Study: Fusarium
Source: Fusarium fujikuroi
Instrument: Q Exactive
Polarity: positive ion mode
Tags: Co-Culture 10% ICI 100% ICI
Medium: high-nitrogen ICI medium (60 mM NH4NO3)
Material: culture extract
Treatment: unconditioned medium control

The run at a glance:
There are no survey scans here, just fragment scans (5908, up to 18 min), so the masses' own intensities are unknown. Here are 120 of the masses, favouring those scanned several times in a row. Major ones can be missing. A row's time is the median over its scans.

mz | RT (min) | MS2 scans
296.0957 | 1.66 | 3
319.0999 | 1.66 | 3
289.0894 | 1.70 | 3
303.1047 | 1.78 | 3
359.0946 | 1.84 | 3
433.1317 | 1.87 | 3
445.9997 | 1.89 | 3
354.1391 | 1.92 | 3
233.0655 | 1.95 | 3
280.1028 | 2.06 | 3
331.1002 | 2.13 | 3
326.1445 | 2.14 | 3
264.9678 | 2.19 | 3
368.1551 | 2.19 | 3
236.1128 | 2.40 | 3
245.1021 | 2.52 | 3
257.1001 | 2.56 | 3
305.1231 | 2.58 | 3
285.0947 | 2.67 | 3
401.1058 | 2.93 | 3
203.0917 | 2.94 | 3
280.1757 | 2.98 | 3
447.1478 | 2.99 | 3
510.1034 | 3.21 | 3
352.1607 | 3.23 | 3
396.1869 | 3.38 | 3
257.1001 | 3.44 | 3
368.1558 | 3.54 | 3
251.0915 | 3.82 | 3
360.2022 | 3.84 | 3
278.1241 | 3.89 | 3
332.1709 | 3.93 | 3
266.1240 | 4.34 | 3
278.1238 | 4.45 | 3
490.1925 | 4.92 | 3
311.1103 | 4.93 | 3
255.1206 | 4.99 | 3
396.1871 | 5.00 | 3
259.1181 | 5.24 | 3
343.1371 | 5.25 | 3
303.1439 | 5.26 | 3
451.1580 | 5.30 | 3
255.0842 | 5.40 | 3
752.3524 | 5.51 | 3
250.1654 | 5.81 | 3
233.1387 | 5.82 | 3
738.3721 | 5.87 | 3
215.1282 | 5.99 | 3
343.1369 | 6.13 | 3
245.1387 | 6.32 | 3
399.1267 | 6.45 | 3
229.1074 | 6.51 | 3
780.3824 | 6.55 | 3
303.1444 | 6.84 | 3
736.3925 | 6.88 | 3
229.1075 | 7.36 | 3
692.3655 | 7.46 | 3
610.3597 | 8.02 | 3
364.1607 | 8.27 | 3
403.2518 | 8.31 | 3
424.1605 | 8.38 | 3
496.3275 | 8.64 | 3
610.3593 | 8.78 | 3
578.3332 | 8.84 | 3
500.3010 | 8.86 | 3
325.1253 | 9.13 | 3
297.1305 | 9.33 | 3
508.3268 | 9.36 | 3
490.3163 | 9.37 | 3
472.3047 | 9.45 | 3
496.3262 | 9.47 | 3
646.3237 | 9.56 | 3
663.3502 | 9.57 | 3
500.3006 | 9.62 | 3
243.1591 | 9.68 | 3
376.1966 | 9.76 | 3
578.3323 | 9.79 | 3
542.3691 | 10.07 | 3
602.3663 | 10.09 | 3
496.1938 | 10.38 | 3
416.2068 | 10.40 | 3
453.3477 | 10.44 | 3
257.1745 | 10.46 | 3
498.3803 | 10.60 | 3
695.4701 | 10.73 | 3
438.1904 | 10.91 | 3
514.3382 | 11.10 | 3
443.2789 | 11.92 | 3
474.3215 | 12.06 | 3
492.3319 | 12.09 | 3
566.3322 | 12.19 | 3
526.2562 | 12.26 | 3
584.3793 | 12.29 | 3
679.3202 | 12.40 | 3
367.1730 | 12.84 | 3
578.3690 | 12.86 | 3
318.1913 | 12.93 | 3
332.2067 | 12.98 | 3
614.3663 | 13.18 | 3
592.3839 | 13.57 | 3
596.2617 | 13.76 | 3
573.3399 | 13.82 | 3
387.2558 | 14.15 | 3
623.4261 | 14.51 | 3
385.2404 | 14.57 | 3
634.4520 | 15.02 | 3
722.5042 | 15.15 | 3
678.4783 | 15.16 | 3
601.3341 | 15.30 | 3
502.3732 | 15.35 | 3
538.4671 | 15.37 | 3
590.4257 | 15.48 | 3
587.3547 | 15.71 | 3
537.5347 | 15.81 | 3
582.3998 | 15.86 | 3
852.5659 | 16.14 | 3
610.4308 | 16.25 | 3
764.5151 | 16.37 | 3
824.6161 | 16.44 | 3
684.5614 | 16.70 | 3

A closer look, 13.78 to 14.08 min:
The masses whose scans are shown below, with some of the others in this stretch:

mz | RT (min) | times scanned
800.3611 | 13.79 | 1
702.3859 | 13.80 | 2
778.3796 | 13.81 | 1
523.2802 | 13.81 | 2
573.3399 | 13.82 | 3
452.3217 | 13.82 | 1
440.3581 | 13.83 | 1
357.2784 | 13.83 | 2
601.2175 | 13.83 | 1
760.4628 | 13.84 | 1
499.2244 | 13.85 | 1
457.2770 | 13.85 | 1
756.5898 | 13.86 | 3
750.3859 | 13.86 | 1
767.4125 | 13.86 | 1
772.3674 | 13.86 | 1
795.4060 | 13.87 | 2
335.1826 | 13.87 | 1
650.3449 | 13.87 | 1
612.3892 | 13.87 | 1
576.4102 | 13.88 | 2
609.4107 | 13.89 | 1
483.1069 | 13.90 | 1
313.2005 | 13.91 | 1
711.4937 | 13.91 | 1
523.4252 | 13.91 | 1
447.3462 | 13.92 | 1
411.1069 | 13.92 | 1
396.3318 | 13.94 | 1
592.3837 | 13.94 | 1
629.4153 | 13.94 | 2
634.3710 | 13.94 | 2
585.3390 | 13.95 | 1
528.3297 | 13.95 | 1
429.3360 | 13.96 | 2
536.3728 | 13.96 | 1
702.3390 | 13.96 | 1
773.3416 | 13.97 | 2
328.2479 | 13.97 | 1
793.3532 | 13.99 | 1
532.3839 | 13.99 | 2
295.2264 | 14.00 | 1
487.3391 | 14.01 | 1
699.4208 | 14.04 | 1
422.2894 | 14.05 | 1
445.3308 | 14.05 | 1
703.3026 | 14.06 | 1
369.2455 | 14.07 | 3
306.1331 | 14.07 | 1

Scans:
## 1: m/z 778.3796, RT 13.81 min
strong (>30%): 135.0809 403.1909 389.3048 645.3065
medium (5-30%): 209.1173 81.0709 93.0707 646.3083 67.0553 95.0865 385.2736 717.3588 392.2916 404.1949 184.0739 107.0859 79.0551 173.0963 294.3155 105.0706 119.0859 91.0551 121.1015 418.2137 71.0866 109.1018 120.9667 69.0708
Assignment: Small ions: 107.0859 C8H11+, 95.0865 C7H11+, 93.0707 C7H9+, 81.0709 C6H9+, 67.0553 C5H7+.

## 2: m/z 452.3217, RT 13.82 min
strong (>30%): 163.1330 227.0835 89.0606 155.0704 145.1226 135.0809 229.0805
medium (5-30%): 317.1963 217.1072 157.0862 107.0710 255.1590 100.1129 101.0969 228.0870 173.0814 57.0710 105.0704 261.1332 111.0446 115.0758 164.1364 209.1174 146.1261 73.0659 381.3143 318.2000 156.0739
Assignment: The ion is C22H46NO8+. (p = 1.00)

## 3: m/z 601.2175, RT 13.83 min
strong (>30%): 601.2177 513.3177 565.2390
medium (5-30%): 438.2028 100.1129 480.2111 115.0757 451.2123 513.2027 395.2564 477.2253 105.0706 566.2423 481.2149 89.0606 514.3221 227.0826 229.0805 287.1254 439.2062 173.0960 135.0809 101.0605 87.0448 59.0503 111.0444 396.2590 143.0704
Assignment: Likely formula C30H39ClO9 ([M+Na]+, ion C30H39ClNaO9+). Another ion of the same compound would help confirm this. (p = 0.76)

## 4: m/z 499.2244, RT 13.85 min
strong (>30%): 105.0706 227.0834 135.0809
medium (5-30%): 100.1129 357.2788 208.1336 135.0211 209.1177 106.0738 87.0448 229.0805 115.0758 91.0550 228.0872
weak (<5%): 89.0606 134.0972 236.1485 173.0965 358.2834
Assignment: Small ions: 105.0706 C8H9+, 100.1129 C6H14N+, 91.0550 C7H7+, 87.0448 C4H7O2+.

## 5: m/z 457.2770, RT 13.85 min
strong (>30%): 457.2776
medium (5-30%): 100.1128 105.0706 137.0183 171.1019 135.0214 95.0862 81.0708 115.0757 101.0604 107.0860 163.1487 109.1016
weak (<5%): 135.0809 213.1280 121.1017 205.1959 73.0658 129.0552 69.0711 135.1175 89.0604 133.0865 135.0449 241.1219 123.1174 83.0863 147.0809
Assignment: Small ions: 105.0706 C8H9+, 101.0604 C5H9O2+, 100.1128 C6H14N+, 95.0862 C7H11+, 81.0708 C6H9+.

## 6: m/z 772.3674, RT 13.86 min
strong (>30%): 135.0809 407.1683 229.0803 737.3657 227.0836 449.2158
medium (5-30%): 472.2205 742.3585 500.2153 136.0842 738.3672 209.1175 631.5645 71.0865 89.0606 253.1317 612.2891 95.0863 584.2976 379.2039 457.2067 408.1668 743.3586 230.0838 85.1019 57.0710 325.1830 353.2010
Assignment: Precursor loses CH2O to 742.3585. Tentative composition C43H51N5NaO7+. Another ion of the same compound would help confirm this. (p = 0.71)

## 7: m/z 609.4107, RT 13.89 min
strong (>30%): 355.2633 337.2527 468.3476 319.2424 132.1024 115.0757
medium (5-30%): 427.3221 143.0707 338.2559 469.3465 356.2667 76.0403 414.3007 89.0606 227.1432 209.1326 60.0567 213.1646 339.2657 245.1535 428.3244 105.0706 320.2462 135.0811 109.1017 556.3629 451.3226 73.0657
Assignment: The ion is C33H57N2O8+. (p = 0.97) Class: Steroids and steroid derivatives.

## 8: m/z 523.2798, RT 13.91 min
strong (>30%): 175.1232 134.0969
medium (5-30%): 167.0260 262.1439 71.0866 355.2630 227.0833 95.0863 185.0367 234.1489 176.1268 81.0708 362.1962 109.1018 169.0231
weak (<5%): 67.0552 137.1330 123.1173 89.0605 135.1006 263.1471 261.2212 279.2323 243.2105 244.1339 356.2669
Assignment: Tentative composition C30H39N2O6+. (p = 0.53)

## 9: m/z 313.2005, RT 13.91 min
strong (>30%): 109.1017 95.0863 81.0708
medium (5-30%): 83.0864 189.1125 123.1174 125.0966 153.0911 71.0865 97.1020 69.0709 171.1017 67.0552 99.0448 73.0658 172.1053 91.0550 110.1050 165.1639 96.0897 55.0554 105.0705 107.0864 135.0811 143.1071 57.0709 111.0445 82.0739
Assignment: Likely formula C17H28O5 ([M+H]+, ion C17H29O5+). (p = 0.82)

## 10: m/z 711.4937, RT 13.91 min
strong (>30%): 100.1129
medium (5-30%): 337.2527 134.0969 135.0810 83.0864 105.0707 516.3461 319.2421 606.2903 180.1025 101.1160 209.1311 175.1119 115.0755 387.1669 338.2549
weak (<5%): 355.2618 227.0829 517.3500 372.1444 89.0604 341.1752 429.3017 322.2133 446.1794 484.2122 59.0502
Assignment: Small ions: 134.0969 C9H12N+, 105.0707 C8H9+, 100.1129 C6H14N+, 83.0864 C6H11+.

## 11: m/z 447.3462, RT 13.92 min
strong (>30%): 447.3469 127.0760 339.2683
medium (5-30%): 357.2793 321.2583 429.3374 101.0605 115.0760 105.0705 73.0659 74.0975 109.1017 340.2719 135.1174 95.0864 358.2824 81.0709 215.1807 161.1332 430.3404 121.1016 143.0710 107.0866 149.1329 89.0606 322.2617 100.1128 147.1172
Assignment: Precursor loses H2O to 429.3374. [M+H-H2O]+ of C28H48O5; probably CCC(O)COC(=O)CCC(C)C1CCC2C3CCC4CC(O)CCC4(C)C3CC(O)C12C or a near isomer. (p = 0.77). Class: Steroids and steroid derivatives.
Ranked candidates for C28H48O5 [M+H-H2O]+: 0.07 CCC(O)COC(=O)CCC(C)C1CCC2C3CCC4CC(O)CCC4(C)C3CC(O)C12C; 0.05 CCC(CO)OC(=O)CCC(C)C1CCC2C3CCC4CC(O)CCC4(C)C3CC(O)C12C; 0.05 CC(O)C(C)OC(=O)CCC(C)C1CCC2C3CCC4CC(O)CCC4(C)C3CC(O)C12C; 0.83 not listed

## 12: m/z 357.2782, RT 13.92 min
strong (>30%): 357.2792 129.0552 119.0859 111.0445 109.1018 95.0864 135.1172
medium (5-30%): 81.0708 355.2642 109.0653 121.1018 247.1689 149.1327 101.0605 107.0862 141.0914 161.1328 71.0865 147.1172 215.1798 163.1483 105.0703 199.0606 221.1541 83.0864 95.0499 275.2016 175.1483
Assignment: Tentative composition C24H37O2+. (p = 0.84) Class: Steroids and steroid derivatives. Possibly formed in the source.

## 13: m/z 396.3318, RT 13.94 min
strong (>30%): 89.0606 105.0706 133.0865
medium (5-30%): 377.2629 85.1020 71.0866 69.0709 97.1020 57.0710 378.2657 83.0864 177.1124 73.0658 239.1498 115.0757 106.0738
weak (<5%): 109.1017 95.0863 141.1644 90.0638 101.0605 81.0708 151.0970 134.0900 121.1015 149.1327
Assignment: Likely formula C20H42O6 ([M+NH4]+, ion C20H46NO6+). (p = 0.98). Class: Organooxygen compounds.
Ranked candidates for C20H42O6 [M+NH4]+: 0.28 2-[2-[2-[2-(2-decoxyethoxy)ethoxy]ethoxy]ethoxy]ethanol, CCCCCCCCCCOCCOCCOCCOCCOCCO; 0.04 CCCCCCC(C)CCOCCOCCOCCOCCOCCO; 0.04 CCCCCCCC(C)COCCOCCOCCOCCOCCO; 0.64 not listed

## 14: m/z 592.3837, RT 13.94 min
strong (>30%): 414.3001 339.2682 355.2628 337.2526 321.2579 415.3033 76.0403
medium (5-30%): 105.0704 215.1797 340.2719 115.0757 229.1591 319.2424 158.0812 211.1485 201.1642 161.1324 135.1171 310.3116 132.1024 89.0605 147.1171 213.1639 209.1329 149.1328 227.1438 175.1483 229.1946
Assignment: Likely formula C33H53NO8 ([M+H]+, ion C33H54NO8+). (p = 0.95). Class: Steroids and steroid derivatives.
Ranked candidates for C33H53NO8 [M+H]+: 0.07 CC(CCC(=O)NCC(=O)O)C1CCC2C3CCC4CC(OC(=O)CCCCCC(=O)O)CCC4(C)C3CC(O)C12C (in silico); 0.03 CC(CCC(=O)NCC(=O)O)C1CCC2C3C(O)CC4CC(OC(=O)CCCCCC(=O)O)CCC4(C)C3CCC12C (in silico); 0.90 not listed

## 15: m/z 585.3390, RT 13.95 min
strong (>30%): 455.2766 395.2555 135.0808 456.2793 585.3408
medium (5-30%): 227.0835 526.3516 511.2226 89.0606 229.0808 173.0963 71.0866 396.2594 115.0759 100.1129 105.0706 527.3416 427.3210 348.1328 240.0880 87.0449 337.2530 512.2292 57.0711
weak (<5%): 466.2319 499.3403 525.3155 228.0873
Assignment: Tentative composition C32H50NaO8+. Another ion of the same compound would help confirm this. (p = 0.63)

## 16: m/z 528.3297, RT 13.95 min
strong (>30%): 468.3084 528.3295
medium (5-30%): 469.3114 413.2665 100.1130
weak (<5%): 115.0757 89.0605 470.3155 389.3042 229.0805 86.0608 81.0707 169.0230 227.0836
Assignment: Likely formula C29H47NO6 ([M+Na]+, ion C29H47NNaO6+). (p = 0.84)

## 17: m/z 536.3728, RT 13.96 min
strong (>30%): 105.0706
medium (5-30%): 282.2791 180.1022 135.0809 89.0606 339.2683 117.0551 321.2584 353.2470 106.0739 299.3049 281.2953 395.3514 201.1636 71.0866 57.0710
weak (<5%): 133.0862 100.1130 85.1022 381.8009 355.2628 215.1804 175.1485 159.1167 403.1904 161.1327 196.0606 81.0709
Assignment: Small ions: 117.0551 C5H9O3+, 105.0706 C8H9+, 89.0606 C4H9O2+, 71.0866 C5H11+, 57.0710 C4H9+. Formula candidates: C34H50NO4+ 0.65.

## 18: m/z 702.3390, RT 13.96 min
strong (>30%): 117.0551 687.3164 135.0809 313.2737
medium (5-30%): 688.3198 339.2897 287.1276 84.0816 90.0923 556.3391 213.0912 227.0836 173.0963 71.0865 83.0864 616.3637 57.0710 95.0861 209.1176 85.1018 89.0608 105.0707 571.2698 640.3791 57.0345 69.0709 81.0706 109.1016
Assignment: Small ions: 117.0551 C5H9O3+, 90.0923 C4H12NO+, 84.0816 C5H10N+, 83.0864 C6H11+, 71.0865 C5H11+.

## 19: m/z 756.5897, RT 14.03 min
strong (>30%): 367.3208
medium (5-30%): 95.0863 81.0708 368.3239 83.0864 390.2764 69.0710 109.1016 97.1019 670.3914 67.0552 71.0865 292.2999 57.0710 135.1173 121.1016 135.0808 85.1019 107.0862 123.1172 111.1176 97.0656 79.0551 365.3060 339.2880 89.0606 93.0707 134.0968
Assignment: Likely formula C43H82NO7P ([M+H]+, ion C43H83NO7P+). (p = 0.98) Class: Glycerophospholipids.

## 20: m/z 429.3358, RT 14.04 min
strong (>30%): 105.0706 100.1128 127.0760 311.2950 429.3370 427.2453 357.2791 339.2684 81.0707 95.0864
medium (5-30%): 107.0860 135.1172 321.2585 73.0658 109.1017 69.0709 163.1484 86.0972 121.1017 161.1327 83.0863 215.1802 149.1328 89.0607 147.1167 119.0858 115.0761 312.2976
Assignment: Elutes with scan 11, and the two masses fit one molecule, C28H48O5, as [M+H-H2O]+ there and [M+H-2H2O]+ here. From this scan alone: Small ions: 127.0760 C7H11O2+, 105.0706 C8H9+, 100.1128 C6H14N+, 95.0864 C7H11+, 81.0707 C6H9+.

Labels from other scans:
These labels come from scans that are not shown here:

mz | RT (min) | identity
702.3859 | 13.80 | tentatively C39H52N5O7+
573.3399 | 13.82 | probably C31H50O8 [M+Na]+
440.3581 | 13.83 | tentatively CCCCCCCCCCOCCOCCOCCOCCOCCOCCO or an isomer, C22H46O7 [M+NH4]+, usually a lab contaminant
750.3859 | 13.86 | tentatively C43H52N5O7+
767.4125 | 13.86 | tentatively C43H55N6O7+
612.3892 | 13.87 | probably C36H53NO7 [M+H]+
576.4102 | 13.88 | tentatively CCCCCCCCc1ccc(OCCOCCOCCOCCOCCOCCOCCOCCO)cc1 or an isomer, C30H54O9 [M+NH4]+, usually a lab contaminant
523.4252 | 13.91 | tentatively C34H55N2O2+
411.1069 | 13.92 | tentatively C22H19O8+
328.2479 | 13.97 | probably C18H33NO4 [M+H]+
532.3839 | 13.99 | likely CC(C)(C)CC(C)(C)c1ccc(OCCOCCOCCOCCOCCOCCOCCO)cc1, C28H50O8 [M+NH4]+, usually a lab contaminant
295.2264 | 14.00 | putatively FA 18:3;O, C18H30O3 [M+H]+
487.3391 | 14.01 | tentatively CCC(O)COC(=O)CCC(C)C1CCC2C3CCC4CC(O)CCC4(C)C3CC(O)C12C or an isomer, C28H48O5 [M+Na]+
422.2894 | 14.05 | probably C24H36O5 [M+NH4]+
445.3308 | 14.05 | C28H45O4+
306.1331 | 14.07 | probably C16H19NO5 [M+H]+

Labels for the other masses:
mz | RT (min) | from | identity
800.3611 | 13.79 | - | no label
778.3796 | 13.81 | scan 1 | no label
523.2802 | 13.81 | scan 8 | tentatively C30H39N2O6+
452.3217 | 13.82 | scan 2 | C22H46NO8+
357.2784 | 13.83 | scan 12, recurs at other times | tentatively C24H37O2+ (perhaps background, or a peak's tail)
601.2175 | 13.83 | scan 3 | probably C30H39ClO9 [M+Na]+
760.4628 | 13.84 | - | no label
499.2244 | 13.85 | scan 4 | no label
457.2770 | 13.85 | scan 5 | no label
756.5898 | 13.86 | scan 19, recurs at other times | probably C43H82NO7P [M+H]+ (perhaps background, or a peak's tail)
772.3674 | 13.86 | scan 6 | tentatively C43H51N5NaO7+
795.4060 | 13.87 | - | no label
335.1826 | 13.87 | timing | probably [M+Na]+ of the molecule that gives 313.2005 (C17H28O5)
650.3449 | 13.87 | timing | probably [M+K]+ of the molecule that gives 612.3892 (C36H53NO7)
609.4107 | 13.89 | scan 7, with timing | probably [M+NH4]+ of the molecule that gives 592.3837 (C33H53NO8)
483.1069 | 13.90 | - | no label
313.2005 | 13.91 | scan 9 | probably C17H28O5 [M+H]+
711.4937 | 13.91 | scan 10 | no label
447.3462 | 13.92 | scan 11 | likely CCC(O)COC(=O)CCC(C)C1CCC2C3CCC4CC(O)CCC4(C)C3CC(O)C12C or an isomer, C28H48O5 [M+H-H2O]+
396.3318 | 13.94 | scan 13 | probably C20H42O6 [M+NH4]+
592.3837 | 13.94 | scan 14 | probably C33H53NO8 [M+H]+
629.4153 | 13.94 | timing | probably [M+NH4]+ of the molecule that gives 612.3892 (C36H53NO7)
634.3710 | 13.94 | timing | probably [M+Na]+ of the molecule that gives 612.3892 (C36H53NO7)
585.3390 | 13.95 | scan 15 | tentatively C32H50NaO8+
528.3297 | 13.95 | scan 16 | probably C29H47NO6 [M+Na]+
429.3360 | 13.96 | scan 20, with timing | probably [M+H-2H2O]+ of the molecule that gives 447.3462 (C28H48O5)
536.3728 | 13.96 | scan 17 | no label
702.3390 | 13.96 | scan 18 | no label
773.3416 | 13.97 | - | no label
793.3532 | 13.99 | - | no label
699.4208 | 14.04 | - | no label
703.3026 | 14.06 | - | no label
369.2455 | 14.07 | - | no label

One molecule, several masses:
- At 13.87 min, 4 masses probably come from one molecule, C36H53NO7: 612.3892 [M+H]+, 634.3710 [M+Na]+, 629.4153 [M+NH4]+ and 650.3449 [M+K]+.
- At 13.91 min, 2 masses probably come from one molecule, C17H28O5: 313.2005 [M+H]+ and 335.1826 [M+Na]+.
- At 13.92 min, 2 masses probably come from one molecule, likely CCC(O)COC(=O)CCC(C)C1CCC2C3CCC4CC(O)CCC4(C)C3CC(O)C12C or an isomer (C28H48O5): 447.3462 [M+H-H2O]+ and 429.3360 [M+H-2H2O]+.
- At 13.94 min, 2 masses probably come from one molecule, C33H53NO8: 592.3837 [M+H]+ and 609.4107 [M+NH4]+.